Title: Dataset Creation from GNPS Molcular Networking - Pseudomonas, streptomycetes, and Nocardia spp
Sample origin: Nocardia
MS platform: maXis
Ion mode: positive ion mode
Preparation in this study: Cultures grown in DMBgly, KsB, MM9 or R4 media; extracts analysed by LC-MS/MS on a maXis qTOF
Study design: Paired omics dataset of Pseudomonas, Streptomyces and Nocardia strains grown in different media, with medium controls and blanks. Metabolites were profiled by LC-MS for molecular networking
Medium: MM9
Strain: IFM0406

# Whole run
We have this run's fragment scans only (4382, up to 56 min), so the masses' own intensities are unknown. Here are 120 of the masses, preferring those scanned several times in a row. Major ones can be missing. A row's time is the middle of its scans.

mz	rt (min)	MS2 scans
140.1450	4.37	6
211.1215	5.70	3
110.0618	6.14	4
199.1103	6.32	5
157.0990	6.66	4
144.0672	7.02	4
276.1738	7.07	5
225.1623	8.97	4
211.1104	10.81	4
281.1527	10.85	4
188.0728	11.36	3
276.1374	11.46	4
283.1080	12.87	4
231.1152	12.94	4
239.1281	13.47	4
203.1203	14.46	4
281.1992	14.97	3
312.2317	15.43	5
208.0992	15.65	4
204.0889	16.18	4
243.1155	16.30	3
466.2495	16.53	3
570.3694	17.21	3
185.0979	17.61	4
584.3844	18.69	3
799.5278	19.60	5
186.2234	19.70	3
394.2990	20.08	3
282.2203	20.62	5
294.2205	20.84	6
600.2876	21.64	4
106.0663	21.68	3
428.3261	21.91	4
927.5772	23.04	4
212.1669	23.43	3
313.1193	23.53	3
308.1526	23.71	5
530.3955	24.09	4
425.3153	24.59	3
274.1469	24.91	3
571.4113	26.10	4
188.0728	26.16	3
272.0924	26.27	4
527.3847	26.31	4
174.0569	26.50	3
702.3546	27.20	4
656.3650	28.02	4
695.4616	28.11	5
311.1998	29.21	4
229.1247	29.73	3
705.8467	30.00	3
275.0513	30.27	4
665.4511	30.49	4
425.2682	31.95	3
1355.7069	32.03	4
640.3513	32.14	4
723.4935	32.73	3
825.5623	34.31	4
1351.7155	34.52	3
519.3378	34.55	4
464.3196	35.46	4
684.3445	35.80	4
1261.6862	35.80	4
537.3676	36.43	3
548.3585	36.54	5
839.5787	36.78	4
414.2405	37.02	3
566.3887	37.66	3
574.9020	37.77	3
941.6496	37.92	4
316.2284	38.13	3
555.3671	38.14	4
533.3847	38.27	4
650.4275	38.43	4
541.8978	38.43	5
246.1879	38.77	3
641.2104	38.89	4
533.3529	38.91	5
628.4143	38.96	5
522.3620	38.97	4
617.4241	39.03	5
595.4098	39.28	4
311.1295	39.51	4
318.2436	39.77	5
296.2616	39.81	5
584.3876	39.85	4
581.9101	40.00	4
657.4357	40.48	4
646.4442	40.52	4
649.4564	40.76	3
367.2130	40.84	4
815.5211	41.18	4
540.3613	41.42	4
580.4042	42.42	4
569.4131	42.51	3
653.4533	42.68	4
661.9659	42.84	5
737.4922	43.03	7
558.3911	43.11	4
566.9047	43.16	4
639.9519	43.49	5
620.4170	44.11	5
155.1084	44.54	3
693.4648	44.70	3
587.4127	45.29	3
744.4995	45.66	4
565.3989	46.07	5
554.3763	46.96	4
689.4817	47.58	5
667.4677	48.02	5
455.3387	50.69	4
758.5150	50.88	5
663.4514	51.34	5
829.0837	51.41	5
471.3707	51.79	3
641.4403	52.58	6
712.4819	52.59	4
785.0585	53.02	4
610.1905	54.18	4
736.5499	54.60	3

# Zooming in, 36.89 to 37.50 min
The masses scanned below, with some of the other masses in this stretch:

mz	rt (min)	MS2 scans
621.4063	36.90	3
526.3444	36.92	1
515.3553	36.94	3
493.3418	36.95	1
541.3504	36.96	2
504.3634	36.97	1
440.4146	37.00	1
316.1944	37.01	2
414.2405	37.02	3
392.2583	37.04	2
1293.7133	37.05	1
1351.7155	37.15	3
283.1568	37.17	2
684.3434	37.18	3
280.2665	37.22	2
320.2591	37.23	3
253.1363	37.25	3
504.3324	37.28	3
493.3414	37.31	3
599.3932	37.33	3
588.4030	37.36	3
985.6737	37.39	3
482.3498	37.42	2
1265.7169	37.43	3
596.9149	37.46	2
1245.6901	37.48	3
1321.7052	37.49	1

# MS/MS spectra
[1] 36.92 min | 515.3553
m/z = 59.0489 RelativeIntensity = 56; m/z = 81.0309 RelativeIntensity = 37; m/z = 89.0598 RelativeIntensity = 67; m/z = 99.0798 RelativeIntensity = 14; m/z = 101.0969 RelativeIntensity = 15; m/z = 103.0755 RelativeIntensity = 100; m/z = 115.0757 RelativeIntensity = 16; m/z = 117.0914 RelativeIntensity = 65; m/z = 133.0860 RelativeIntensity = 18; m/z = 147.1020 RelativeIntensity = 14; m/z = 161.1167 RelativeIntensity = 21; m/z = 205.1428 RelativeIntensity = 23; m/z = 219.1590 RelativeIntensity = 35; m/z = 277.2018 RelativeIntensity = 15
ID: By mass alone: 101.0969 C6H13O+, 89.0598 C4H9O2+, 59.0489 C3H7O+. No confident formula. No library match.

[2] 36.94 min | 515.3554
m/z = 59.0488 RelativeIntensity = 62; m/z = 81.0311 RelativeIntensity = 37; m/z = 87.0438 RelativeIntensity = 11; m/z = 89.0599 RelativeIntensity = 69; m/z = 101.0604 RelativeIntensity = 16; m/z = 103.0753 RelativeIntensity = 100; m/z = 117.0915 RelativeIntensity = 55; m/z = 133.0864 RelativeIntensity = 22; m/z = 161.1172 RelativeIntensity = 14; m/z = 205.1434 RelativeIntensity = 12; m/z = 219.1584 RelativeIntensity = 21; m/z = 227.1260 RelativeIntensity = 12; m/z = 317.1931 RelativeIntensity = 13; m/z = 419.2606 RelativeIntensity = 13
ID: By mass alone: 117.0915 C6H13O2+, 101.0604 C5H9O2+, 89.0599 C4H9O2+, 87.0438 C4H7O2+, 59.0488 C3H7O+. No confident formula. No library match.

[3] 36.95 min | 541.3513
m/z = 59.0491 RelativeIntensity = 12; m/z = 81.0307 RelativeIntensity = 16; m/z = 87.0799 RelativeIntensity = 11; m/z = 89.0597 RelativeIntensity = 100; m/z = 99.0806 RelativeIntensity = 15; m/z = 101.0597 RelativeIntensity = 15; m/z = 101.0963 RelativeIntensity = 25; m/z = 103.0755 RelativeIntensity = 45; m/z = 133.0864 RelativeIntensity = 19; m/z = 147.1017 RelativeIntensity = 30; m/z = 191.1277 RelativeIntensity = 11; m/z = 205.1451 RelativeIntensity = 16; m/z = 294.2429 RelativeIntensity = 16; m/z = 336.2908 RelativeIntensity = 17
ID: By mass alone: 89.0597 C4H9O2+, 59.0491 C3H7O+. Tentative formulas, best first: C28H49N2O8+, score 0.09. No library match.

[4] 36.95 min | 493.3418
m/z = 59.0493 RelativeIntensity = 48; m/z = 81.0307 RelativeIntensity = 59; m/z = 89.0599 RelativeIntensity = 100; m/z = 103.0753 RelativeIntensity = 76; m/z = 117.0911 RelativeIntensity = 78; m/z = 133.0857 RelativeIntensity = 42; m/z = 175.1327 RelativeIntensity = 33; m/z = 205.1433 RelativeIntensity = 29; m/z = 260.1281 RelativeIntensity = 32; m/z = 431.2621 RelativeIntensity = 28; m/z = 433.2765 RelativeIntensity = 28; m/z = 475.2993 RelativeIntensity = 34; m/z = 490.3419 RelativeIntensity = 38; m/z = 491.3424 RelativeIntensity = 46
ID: Ion formula probably C25H49O9+. Estimated probability 0.62.
Assigned peaks: 59.0493: C3H7O+; 89.0599: C4H9O2+; 103.0753: C5H11O2+; 117.0911: C6H13O2+; 133.0857: C6H13O3+; 175.1327: C9H19O3+; 205.1433: C10H21O4+; 431.2621: C22H39O8+

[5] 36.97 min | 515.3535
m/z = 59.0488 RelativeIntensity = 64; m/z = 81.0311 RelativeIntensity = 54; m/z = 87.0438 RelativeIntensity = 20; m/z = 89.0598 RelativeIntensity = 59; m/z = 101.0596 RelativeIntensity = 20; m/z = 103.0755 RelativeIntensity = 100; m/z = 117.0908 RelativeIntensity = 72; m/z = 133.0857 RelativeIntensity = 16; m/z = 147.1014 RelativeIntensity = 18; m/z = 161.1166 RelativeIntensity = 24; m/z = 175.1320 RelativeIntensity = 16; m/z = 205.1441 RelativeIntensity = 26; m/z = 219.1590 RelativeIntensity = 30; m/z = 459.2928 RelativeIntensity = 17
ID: By mass alone: 89.0598 C4H9O2+, 87.0438 C4H7O2+, 59.0488 C3H7O+. No confident formula. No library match.

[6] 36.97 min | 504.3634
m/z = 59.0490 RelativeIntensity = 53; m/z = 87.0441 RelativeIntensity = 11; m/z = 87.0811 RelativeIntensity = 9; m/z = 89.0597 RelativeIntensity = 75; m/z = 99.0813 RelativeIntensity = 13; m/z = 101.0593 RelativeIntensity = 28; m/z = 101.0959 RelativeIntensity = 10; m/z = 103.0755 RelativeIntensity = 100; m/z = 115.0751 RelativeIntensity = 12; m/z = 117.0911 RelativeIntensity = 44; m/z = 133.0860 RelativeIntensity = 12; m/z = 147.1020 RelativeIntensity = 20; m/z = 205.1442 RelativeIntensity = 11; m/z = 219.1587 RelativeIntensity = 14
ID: By mass alone: 99.0813 C6H11O+, 89.0597 C4H9O2+, 87.0811 C5H11O+, 87.0441 C4H7O2+, 59.0490 C3H7O+. No confident formula. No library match.

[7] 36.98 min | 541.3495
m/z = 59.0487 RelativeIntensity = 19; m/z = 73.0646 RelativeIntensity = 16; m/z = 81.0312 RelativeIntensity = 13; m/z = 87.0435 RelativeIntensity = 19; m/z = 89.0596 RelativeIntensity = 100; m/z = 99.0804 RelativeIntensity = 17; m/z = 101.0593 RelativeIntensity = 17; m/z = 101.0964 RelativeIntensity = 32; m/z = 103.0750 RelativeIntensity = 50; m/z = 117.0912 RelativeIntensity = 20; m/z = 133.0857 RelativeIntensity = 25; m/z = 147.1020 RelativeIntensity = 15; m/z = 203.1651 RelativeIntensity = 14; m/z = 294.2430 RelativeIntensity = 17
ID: By mass alone: 89.0596 C4H9O2+, 87.0435 C4H7O2+, 59.0487 C3H7O+. No confident formula. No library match.

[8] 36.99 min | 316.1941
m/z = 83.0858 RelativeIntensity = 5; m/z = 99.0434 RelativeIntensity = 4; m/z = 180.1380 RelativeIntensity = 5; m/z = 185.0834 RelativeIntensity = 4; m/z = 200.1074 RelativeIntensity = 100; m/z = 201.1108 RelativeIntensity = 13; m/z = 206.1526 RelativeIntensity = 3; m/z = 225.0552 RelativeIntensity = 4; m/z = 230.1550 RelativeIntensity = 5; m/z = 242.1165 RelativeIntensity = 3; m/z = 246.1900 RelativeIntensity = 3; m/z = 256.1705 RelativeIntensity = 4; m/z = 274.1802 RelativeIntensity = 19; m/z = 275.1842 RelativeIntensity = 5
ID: Ion C19H26NO3+, likely [M+H]+ of C19H25NO3; structure open. Estimated probability 0.73.
Assigned peaks: 83.0858: C6H11+; 180.1380: C11H18NO+; 200.1074: C13H14NO+; 230.1550: C15H20NO+ loss of C4H6O2; 256.1705: C17H22NO+ loss of C2H4O2; 274.1802: C17H24NO2+ loss of C2H2O

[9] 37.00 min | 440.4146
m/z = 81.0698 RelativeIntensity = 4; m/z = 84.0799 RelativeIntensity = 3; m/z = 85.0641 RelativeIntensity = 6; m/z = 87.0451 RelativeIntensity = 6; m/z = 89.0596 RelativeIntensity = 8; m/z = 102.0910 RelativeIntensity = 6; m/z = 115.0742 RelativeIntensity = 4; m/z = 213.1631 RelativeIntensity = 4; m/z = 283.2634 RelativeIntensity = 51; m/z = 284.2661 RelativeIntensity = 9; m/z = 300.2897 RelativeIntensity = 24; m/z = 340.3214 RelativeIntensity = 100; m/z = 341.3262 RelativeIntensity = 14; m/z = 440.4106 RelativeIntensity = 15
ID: Ion C27H54NO3+, likely [M+H]+ of C27H53NO3; structure open. Estimated probability 0.92.
Possible structures for C27H53NO3 [M+H]+ (probability): 20% CCCCCCCCCCCCCCCC(=O)OCCN1C(C)(C)CC(O)CC1(C)C (in silico); 80% something else
Assigned peaks: 81.0698: C6H9+; 85.0641: C5H9O+; 87.0451: C4H7O2+; 102.0910: C5H12NO+; 115.0742: C6H11O2+; 283.2634: C18H35O2+; 300.2897: C18H38NO2+; 340.3214: C21H42NO2+; 440.4106: C27H54NO3+ precursor

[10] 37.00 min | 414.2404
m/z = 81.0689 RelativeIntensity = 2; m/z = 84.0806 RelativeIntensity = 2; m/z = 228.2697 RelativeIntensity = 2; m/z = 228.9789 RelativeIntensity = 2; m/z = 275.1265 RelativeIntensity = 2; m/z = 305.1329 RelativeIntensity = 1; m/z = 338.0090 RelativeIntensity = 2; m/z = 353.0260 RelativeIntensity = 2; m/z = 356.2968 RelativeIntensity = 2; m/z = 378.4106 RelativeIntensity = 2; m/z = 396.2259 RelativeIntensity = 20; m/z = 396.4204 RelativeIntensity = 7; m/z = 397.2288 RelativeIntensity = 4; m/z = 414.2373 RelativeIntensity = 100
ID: Ion C21H33N3NaO4+, likely [M+Na]+ of C21H33N3O4; structure open. Another ion of the same compound would help confirm this. Estimated probability 0.82.
Assigned peaks: 81.0689: C6H9+; 84.0806: C5H10N+; 396.2259: C21H31N3NaO3+ loss of H2O; 414.2373: C21H33N3NaO4+ precursor

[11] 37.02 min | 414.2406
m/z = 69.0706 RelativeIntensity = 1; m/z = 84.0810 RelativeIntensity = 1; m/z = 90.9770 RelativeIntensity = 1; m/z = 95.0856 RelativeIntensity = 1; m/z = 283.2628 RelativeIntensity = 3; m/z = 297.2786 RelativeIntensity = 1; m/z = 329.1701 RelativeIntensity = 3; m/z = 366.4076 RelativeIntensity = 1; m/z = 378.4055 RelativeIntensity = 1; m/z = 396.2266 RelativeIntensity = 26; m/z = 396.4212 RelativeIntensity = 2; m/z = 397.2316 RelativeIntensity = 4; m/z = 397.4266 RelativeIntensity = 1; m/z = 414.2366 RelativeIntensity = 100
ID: Ion C21H33N3NaO4+, likely [M+Na]+ of C21H33N3O4; structure open. Another ion of the same compound would help confirm this. Estimated probability 0.82.
Assigned peaks: 69.0706: C5H9+; 84.0810: C5H10N+; 95.0856: C7H11+; 396.2266: C21H31N3NaO3+ loss of H2O; 414.2366: C21H33N3NaO4+ precursor

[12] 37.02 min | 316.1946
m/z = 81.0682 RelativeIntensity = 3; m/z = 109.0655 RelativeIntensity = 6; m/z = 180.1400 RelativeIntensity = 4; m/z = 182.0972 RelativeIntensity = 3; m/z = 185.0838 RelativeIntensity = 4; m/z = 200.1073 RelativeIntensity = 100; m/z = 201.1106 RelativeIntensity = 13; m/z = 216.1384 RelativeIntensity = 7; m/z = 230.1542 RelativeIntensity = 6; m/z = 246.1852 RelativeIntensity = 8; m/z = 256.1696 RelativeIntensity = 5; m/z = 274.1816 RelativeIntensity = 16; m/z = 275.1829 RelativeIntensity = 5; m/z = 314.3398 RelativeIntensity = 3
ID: Ion C19H26NO3+, likely [M+H]+ of C19H25NO3; structure open. Estimated probability 0.74.
Assigned peaks: 109.0655: C7H9O+; 200.1073: C13H14NO+; 216.1384: C14H18NO+; 230.1542: C15H20NO+ loss of C4H6O2; 246.1852: C16H24NO+ loss of C3H2O2; 256.1696: C17H22NO+ loss of C2H4O2; 274.1816: C17H24NO2+ loss of C2H2O

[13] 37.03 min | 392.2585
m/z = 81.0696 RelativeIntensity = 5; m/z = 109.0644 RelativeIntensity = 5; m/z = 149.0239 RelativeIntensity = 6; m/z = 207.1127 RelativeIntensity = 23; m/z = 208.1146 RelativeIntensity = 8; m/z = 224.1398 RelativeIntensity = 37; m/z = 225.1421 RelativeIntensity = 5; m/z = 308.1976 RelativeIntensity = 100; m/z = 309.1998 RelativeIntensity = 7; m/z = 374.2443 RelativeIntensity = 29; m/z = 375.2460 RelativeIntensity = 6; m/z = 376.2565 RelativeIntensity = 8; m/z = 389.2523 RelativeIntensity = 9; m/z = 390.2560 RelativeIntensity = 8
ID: Comes out with scan 10, and together they fit one molecule, C21H33N3O4, as [M+Na]+ there and [M+H]+ here. That would make the ion C21H34N3O4+.
Assigned peaks: 81.0696: C6H9+; 109.0644: C7H9O+; 149.0239: C8H5O3+; 207.1127: C11H15N2O2+; 224.1398: C11H18N3O2+; 308.1976: C16H26N3O3+ loss of C5H8O; 374.2443: C21H32N3O3+ loss of H2O

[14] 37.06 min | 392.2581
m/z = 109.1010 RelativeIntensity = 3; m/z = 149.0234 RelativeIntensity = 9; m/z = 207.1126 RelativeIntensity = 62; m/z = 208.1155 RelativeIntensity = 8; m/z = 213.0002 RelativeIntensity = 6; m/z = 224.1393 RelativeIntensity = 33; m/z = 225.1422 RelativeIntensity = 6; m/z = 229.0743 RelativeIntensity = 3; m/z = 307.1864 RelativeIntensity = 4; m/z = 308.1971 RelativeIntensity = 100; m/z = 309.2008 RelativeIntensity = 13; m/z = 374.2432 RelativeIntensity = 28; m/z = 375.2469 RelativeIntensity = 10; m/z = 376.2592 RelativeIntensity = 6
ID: Appears at about the same time as scan 10, and together they fit one molecule, C21H33N3O4, as [M+Na]+ there and [M+H]+ here. That would make the ion C21H34N3O4+.
Assigned peaks: 149.0234: C8H5O3+; 207.1126: C11H15N2O2+; 224.1393: C11H18N3O2+; 308.1971: C16H26N3O3+ loss of C5H8O; 374.2432: C21H32N3O3+ loss of H2O

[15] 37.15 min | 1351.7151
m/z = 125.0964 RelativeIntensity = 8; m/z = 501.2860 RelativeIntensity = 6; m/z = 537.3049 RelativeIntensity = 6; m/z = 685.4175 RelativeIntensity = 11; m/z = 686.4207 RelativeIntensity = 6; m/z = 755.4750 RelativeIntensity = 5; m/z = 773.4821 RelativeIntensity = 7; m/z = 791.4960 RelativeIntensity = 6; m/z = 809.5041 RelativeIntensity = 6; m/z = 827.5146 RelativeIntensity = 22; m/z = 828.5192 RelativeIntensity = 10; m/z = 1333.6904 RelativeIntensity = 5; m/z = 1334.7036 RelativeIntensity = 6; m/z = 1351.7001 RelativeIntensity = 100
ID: Mass differences fit H2O to 1333.6904. No confident formula. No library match.

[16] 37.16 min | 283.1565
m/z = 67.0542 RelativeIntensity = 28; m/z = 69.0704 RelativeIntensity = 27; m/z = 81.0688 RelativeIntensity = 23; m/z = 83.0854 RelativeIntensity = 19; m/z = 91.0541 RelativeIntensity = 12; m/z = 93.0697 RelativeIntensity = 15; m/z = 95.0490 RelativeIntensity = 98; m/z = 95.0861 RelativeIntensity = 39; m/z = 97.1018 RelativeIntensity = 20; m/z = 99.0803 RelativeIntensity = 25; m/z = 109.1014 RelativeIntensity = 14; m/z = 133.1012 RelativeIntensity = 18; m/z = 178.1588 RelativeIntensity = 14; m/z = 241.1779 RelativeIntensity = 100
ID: Composition C15H23O5+; not identified further. Estimated probability 0.99.
Assigned peaks: 67.0542: C5H7+; 69.0704: C5H9+; 81.0688: C6H9+; 83.0854: C6H11+; 91.0541: C7H7+; 93.0697: C7H9+; 95.0490: C6H7O+; 95.0861: C7H11+; 97.1018: C7H13+; 99.0803: C6H11O+; 109.1014: C8H13+; 133.1012: C10H13+

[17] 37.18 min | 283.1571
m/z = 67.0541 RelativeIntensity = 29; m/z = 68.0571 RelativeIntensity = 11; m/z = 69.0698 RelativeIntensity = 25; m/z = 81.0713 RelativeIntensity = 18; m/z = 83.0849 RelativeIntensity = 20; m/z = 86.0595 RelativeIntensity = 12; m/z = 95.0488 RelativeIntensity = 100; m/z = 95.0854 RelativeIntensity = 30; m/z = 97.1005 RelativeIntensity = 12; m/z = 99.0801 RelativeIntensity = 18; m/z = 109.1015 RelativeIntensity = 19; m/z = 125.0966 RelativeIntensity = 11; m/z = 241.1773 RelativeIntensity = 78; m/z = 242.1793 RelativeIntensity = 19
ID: Composition C15H23O5+; not identified further. Estimated probability 0.99.
Assigned peaks: 67.0541: C5H7+; 69.0698: C5H9+; 83.0849: C6H11+; 95.0488: C6H7O+; 95.0854: C7H11+; 97.1005: C7H13+; 99.0801: C6H11O+; 109.1015: C8H13+; 125.0966: C8H13O+

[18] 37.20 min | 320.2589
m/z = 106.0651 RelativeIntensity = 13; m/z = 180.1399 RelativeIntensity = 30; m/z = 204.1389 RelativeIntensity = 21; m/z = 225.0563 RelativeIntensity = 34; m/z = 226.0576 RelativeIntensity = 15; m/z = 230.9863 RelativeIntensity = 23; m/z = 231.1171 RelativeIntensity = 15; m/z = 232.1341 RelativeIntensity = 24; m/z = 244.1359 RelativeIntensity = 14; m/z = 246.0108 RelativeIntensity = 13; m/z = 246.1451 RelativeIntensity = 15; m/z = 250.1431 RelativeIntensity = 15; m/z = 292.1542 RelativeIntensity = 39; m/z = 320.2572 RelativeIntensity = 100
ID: By mass alone: 106.0651 C7H8N+. No confident formula. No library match.

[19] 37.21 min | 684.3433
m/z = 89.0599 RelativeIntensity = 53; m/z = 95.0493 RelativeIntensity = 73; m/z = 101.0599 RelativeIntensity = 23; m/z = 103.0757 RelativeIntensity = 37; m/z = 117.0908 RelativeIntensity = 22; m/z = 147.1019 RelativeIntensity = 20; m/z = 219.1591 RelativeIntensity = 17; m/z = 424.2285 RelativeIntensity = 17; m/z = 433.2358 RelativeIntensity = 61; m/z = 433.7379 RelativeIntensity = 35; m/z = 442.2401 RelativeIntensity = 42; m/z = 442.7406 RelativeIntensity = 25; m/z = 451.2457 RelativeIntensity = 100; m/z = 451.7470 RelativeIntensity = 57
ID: By mass alone: 89.0599 C4H9O2+. Tentative formulas, best first: C37H50NO11+, score 0.09. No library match.

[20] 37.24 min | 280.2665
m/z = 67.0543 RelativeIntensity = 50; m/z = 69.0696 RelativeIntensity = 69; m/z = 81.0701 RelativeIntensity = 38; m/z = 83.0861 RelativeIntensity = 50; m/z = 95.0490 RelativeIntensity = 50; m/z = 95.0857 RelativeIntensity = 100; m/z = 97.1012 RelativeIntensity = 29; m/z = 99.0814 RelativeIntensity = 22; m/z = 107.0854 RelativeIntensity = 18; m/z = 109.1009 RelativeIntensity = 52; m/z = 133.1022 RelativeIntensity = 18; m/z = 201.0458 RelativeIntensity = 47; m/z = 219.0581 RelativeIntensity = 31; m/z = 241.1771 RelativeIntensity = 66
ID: A weak lead: FA 18:2 amide, C18H33NO, [M+H]+. A better scan would help confirm this. Estimated probability 0.62.
Assigned peaks: 67.0543: C5H7+; 69.0696: C5H9+; 81.0701: C6H9+; 83.0861: C6H11+; 95.0490: C6H7O+; 95.0857: C7H11+; 97.1012: C7H13+; 99.0814: C6H11O+; 107.0854: C8H11+; 109.1009: C8H13+; 133.1022: C10H13+

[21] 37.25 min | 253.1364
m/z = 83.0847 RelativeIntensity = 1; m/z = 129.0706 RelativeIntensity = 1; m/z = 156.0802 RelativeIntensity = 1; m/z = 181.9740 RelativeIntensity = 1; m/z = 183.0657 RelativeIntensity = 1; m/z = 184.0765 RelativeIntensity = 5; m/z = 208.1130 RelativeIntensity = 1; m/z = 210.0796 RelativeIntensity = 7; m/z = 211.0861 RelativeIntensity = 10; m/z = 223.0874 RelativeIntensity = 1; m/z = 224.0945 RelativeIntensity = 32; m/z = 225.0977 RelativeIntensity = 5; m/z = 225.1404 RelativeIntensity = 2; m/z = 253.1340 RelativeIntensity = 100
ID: Formula only (level 4): C16H16N2O, [M+H]+.
Assigned peaks: 129.0706: C10H9+; 184.0765: C12H10NO+ loss of C4H7N; 210.0796: C13H10N2O+•; 211.0861: C13H11N2O+ loss of C3H6; 224.0945: C14H12N2O+•; 225.1404: C15H17N2+ loss of CO; 253.1340: C16H17N2O+ precursor

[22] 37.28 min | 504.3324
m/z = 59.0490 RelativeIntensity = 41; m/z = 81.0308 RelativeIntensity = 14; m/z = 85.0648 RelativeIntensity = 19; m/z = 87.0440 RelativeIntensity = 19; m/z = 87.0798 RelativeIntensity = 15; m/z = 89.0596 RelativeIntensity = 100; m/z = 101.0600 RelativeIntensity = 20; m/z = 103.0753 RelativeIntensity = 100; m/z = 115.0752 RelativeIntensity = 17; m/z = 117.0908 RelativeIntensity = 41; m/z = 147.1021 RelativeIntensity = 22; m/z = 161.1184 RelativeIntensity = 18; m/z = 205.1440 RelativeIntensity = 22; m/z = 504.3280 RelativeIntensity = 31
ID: By mass alone: 147.1021 C7H15O3+, 89.0596 C4H9O2+, 87.0440 C4H7O2+, 59.0490 C3H7O+. No confident formula. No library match.

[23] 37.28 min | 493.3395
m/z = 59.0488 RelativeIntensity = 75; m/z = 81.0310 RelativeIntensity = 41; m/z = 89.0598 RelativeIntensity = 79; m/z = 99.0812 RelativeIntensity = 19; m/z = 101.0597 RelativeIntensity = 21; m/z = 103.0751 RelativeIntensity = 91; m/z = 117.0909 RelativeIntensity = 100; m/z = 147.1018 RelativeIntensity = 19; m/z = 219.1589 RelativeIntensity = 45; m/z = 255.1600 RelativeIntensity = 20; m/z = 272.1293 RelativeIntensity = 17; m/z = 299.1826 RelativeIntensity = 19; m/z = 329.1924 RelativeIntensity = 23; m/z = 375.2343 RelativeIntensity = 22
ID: By mass alone: 99.0812 C6H11O+, 89.0598 C4H9O2+, 59.0488 C3H7O+. No confident formula. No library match.

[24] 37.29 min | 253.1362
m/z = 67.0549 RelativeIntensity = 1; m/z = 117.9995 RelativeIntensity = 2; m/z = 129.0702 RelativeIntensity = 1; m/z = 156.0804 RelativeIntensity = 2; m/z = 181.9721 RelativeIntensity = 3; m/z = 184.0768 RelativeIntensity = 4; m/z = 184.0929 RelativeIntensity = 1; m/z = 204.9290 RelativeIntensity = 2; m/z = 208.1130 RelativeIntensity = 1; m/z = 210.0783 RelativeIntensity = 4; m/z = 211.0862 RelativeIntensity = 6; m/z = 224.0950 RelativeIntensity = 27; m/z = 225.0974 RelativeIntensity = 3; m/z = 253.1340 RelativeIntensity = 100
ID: Best formula C16H16N2O as [M+H]+; not identified further.
Assigned peaks: 67.0549: C5H7+; 129.0702: C10H9+; 156.0804: C11H10N+ loss of C5H7NO; 184.0768: C12H10NO+ loss of C4H7N; 208.1130: C15H14N+ loss of CH3NO; 210.0783: C13H10N2O+•; 211.0862: C13H11N2O+ loss of C3H6; 224.0950: C14H12N2O+•; 253.1340: C16H17N2O+ precursor

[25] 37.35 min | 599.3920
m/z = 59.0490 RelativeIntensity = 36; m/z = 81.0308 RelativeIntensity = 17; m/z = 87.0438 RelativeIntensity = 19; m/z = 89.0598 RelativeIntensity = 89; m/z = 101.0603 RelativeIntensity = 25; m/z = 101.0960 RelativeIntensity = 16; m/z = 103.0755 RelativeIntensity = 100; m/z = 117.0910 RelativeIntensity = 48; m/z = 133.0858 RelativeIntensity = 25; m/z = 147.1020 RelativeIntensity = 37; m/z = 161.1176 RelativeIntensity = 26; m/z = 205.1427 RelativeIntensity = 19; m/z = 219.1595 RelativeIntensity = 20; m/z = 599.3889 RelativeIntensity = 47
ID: By mass alone: 101.0603 C5H9O2+, 89.0598 C4H9O2+, 87.0438 C4H7O2+, 59.0490 C3H7O+. No confident formula. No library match.

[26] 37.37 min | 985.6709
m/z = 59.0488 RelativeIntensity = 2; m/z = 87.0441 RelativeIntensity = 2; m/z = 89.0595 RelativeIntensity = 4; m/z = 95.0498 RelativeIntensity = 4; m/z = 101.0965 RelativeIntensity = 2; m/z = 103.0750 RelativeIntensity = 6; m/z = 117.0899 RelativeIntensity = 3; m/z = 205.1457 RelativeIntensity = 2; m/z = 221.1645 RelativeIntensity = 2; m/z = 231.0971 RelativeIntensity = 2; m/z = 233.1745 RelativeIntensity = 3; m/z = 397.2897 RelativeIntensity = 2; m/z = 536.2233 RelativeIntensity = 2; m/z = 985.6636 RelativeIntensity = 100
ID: By mass alone: 95.0498 C6H7O+, 89.0595 C4H9O2+, 87.0441 C4H7O2+, 59.0488 C3H7O+. No confident formula. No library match.

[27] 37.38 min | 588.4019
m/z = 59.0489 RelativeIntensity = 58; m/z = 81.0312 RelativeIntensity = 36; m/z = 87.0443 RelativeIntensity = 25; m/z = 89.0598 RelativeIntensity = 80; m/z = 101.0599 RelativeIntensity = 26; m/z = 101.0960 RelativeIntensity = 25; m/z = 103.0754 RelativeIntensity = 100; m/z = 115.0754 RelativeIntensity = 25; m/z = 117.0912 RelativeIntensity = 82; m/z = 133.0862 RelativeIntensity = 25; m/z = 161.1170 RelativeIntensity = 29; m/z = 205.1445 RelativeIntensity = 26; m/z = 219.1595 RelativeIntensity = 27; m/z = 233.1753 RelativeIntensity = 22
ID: Ion C27H58NO12+, likely [M+NH4]+ of C27H54O12; structure open. Estimated probability 0.77.
Assigned peaks: 59.0489: C3H7O+; 87.0443: C4H7O2+; 89.0598: C4H9O2+; 101.0599: C5H9O2+; 101.0960: C6H13O+; 103.0754: C5H11O2+; 115.0754: C6H11O2+; 117.0912: C6H13O2+; 133.0862: C6H13O3+; 161.1170: C8H17O3+; 205.1445: C10H21O4+; 219.1595: C11H23O4+; 233.1753: C12H25O4+

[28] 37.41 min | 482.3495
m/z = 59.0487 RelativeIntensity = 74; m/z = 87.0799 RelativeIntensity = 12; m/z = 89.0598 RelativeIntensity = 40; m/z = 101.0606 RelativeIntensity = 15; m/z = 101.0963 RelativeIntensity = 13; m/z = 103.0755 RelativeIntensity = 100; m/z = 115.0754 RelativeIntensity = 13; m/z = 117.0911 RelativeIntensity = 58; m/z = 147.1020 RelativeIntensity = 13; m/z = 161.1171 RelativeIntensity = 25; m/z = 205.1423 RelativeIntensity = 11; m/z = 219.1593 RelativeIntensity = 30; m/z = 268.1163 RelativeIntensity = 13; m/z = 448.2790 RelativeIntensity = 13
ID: By mass alone: 101.0606 C5H9O2+, 89.0598 C4H9O2+, 59.0487 C3H7O+. Tentative formulas, best first: C27H48NO6+, score 0.28. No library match.

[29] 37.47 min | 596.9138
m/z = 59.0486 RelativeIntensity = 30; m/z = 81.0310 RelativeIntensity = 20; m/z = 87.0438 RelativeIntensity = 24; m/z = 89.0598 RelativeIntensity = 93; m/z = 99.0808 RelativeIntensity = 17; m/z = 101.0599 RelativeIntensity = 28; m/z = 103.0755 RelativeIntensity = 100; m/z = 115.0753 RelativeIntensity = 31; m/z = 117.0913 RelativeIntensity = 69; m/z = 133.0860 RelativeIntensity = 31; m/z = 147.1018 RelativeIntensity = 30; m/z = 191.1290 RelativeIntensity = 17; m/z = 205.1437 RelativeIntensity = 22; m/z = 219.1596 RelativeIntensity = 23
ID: By mass alone: 89.0598 C4H9O2+, 87.0438 C4H7O2+, 59.0486 C3H7O+. No confident formula. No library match.

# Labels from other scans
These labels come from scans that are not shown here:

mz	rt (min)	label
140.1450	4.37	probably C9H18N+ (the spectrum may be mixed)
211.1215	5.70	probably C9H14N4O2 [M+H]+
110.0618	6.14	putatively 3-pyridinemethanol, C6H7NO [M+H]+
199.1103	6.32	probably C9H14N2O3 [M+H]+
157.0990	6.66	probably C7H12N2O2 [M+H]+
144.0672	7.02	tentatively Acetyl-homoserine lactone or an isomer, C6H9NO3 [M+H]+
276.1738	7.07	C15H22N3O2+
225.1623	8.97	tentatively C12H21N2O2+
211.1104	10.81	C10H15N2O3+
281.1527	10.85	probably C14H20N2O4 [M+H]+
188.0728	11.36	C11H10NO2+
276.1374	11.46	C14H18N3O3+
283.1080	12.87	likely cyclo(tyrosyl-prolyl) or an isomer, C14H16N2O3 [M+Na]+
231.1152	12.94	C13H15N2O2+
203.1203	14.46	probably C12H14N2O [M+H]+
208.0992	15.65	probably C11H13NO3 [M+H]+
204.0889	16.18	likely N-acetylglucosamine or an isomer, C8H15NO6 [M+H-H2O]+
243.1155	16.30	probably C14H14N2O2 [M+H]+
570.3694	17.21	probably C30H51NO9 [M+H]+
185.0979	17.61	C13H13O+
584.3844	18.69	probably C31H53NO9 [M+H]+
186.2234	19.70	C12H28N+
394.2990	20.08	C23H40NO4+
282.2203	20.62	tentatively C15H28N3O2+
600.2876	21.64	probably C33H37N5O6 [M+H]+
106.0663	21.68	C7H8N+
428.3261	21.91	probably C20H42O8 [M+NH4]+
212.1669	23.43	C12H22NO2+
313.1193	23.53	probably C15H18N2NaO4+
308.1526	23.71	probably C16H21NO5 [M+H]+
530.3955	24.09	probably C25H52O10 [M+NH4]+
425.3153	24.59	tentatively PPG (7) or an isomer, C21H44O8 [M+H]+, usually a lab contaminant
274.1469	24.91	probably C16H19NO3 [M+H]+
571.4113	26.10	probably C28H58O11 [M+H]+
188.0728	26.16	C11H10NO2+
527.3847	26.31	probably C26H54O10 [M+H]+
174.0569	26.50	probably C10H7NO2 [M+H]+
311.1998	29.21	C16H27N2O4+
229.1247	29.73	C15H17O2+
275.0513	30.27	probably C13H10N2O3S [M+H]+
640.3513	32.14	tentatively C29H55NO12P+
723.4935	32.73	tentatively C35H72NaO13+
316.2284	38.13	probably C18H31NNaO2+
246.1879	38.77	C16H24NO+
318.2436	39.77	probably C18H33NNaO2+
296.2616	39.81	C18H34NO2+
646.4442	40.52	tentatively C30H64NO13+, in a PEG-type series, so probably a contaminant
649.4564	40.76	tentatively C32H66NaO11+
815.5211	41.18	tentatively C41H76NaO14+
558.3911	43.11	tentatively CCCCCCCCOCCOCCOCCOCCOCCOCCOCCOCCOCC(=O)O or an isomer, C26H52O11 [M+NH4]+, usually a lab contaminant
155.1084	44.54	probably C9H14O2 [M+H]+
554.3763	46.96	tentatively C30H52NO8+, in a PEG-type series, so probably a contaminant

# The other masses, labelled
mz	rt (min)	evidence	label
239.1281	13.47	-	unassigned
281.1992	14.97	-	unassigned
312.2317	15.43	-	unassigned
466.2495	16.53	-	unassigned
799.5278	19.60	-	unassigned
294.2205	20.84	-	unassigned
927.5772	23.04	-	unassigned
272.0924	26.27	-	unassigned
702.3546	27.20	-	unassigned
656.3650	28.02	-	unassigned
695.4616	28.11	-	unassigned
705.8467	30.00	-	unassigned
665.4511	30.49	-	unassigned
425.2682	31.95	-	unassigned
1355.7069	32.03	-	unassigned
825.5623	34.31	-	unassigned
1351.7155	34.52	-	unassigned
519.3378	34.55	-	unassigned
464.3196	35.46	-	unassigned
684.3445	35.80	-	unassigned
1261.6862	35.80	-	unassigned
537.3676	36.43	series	likely an ethoxylated polymer, one of a series 44.026 Da apart in neutral mass
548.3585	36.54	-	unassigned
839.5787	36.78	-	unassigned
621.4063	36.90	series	likely an ethoxylated polymer, one of a series 44.026 Da apart in neutral mass
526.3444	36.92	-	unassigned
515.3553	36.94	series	likely an ethoxylated polymer, one of a series 44.026 Da apart in neutral mass
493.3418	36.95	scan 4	tentatively C25H49O9+, in a PEG-type series, so probably a contaminant
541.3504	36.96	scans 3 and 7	unassigned
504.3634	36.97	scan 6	unassigned
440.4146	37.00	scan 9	probably C27H53NO3 [M+H]+
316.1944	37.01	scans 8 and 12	probably C19H25NO3 [M+H]+
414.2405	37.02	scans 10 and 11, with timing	probably [M+Na]+ of the molecule that gives 392.2583 (C21H33N3O4)
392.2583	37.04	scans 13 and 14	probably C21H33N3O4 [M+H]+
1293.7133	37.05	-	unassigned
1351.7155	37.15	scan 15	unassigned
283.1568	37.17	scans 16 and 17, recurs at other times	C15H23O5+ (perhaps background, or a peak's tail)
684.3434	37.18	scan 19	unassigned
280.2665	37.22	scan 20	tentatively FA 18:2 amide, C18H33NO [M+H]+
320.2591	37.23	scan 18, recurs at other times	unassigned (perhaps background, or a peak's tail)
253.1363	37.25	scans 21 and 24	probably C16H16N2O [M+H]+
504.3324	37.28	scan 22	unassigned
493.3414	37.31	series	likely an ethoxylated polymer, one of a series 44.026 Da apart in neutral mass
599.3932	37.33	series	likely an ethoxylated polymer, one of a series 44.026 Da apart in neutral mass
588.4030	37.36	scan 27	probably C27H54O12 [M+NH4]+, in a PEG-type series, so probably a contaminant
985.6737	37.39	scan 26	unassigned
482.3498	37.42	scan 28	unassigned
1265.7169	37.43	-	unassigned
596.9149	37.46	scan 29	unassigned
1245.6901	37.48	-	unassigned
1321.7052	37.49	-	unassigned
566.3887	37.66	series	likely an ethoxylated polymer, one of a series 44.026 Da apart in neutral mass
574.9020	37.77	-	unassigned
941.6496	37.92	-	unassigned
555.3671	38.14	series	likely an ethoxylated polymer, one of a series 44.026 Da apart in neutral mass
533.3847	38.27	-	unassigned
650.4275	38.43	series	likely an ethoxylated polymer, one of a series 44.026 Da apart in neutral mass
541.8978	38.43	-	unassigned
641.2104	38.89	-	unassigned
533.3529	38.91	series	likely an ethoxylated polymer, one of a series 44.026 Da apart in neutral mass
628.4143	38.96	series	likely an ethoxylated polymer, one of a series 44.026 Da apart in neutral mass
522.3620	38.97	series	likely an ethoxylated polymer, one of a series 44.026 Da apart in neutral mass
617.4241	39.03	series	likely an ethoxylated polymer, one of a series 44.026 Da apart in neutral mass
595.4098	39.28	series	likely an ethoxylated polymer, one of a series 44.026 Da apart in neutral mass
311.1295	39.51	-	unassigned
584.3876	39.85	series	likely an ethoxylated polymer, one of a series 44.026 Da apart in neutral mass
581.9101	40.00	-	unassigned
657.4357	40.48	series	likely an ethoxylated polymer, one of a series 44.026 Da apart in neutral mass
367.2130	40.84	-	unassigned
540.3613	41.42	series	likely an ethoxylated polymer, one of a series 44.026 Da apart in neutral mass
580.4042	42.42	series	likely an ethoxylated polymer, one of a series 44.026 Da apart in neutral mass
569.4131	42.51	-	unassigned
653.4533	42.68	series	likely an ethoxylated polymer, one of a series 44.026 Da apart in neutral mass
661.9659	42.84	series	likely an ethoxylated polymer, one of a series 44.026 Da apart in neutral mass
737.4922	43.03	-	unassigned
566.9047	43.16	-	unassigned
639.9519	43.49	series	likely an ethoxylated polymer, one of a series 44.026 Da apart in neutral mass
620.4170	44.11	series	likely an ethoxylated polymer, one of a series 44.026 Da apart in neutral mass
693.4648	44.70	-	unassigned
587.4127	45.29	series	likely an ethoxylated polymer, one of a series 44.026 Da apart in neutral mass
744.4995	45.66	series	likely an ethoxylated polymer, one of a series 44.026 Da apart in neutral mass
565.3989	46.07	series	likely an ethoxylated polymer, one of a series 44.026 Da apart in neutral mass
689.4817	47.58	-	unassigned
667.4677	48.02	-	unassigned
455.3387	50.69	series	likely an ethoxylated polymer, one of a series 44.026 Da apart in neutral mass
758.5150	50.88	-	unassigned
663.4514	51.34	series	likely an ethoxylated polymer, one of a series 44.026 Da apart in neutral mass
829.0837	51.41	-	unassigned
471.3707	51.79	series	likely an ethoxylated polymer, one of a series 44.026 Da apart in neutral mass
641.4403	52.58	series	likely an ethoxylated polymer, one of a series 44.026 Da apart in neutral mass
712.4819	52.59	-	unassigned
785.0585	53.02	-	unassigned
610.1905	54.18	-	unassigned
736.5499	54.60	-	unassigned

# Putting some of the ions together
- At 37.04 min, 2 masses probably come from one molecule, C21H33N3O4: 392.2583 [M+H]+ and 414.2405 [M+Na]+.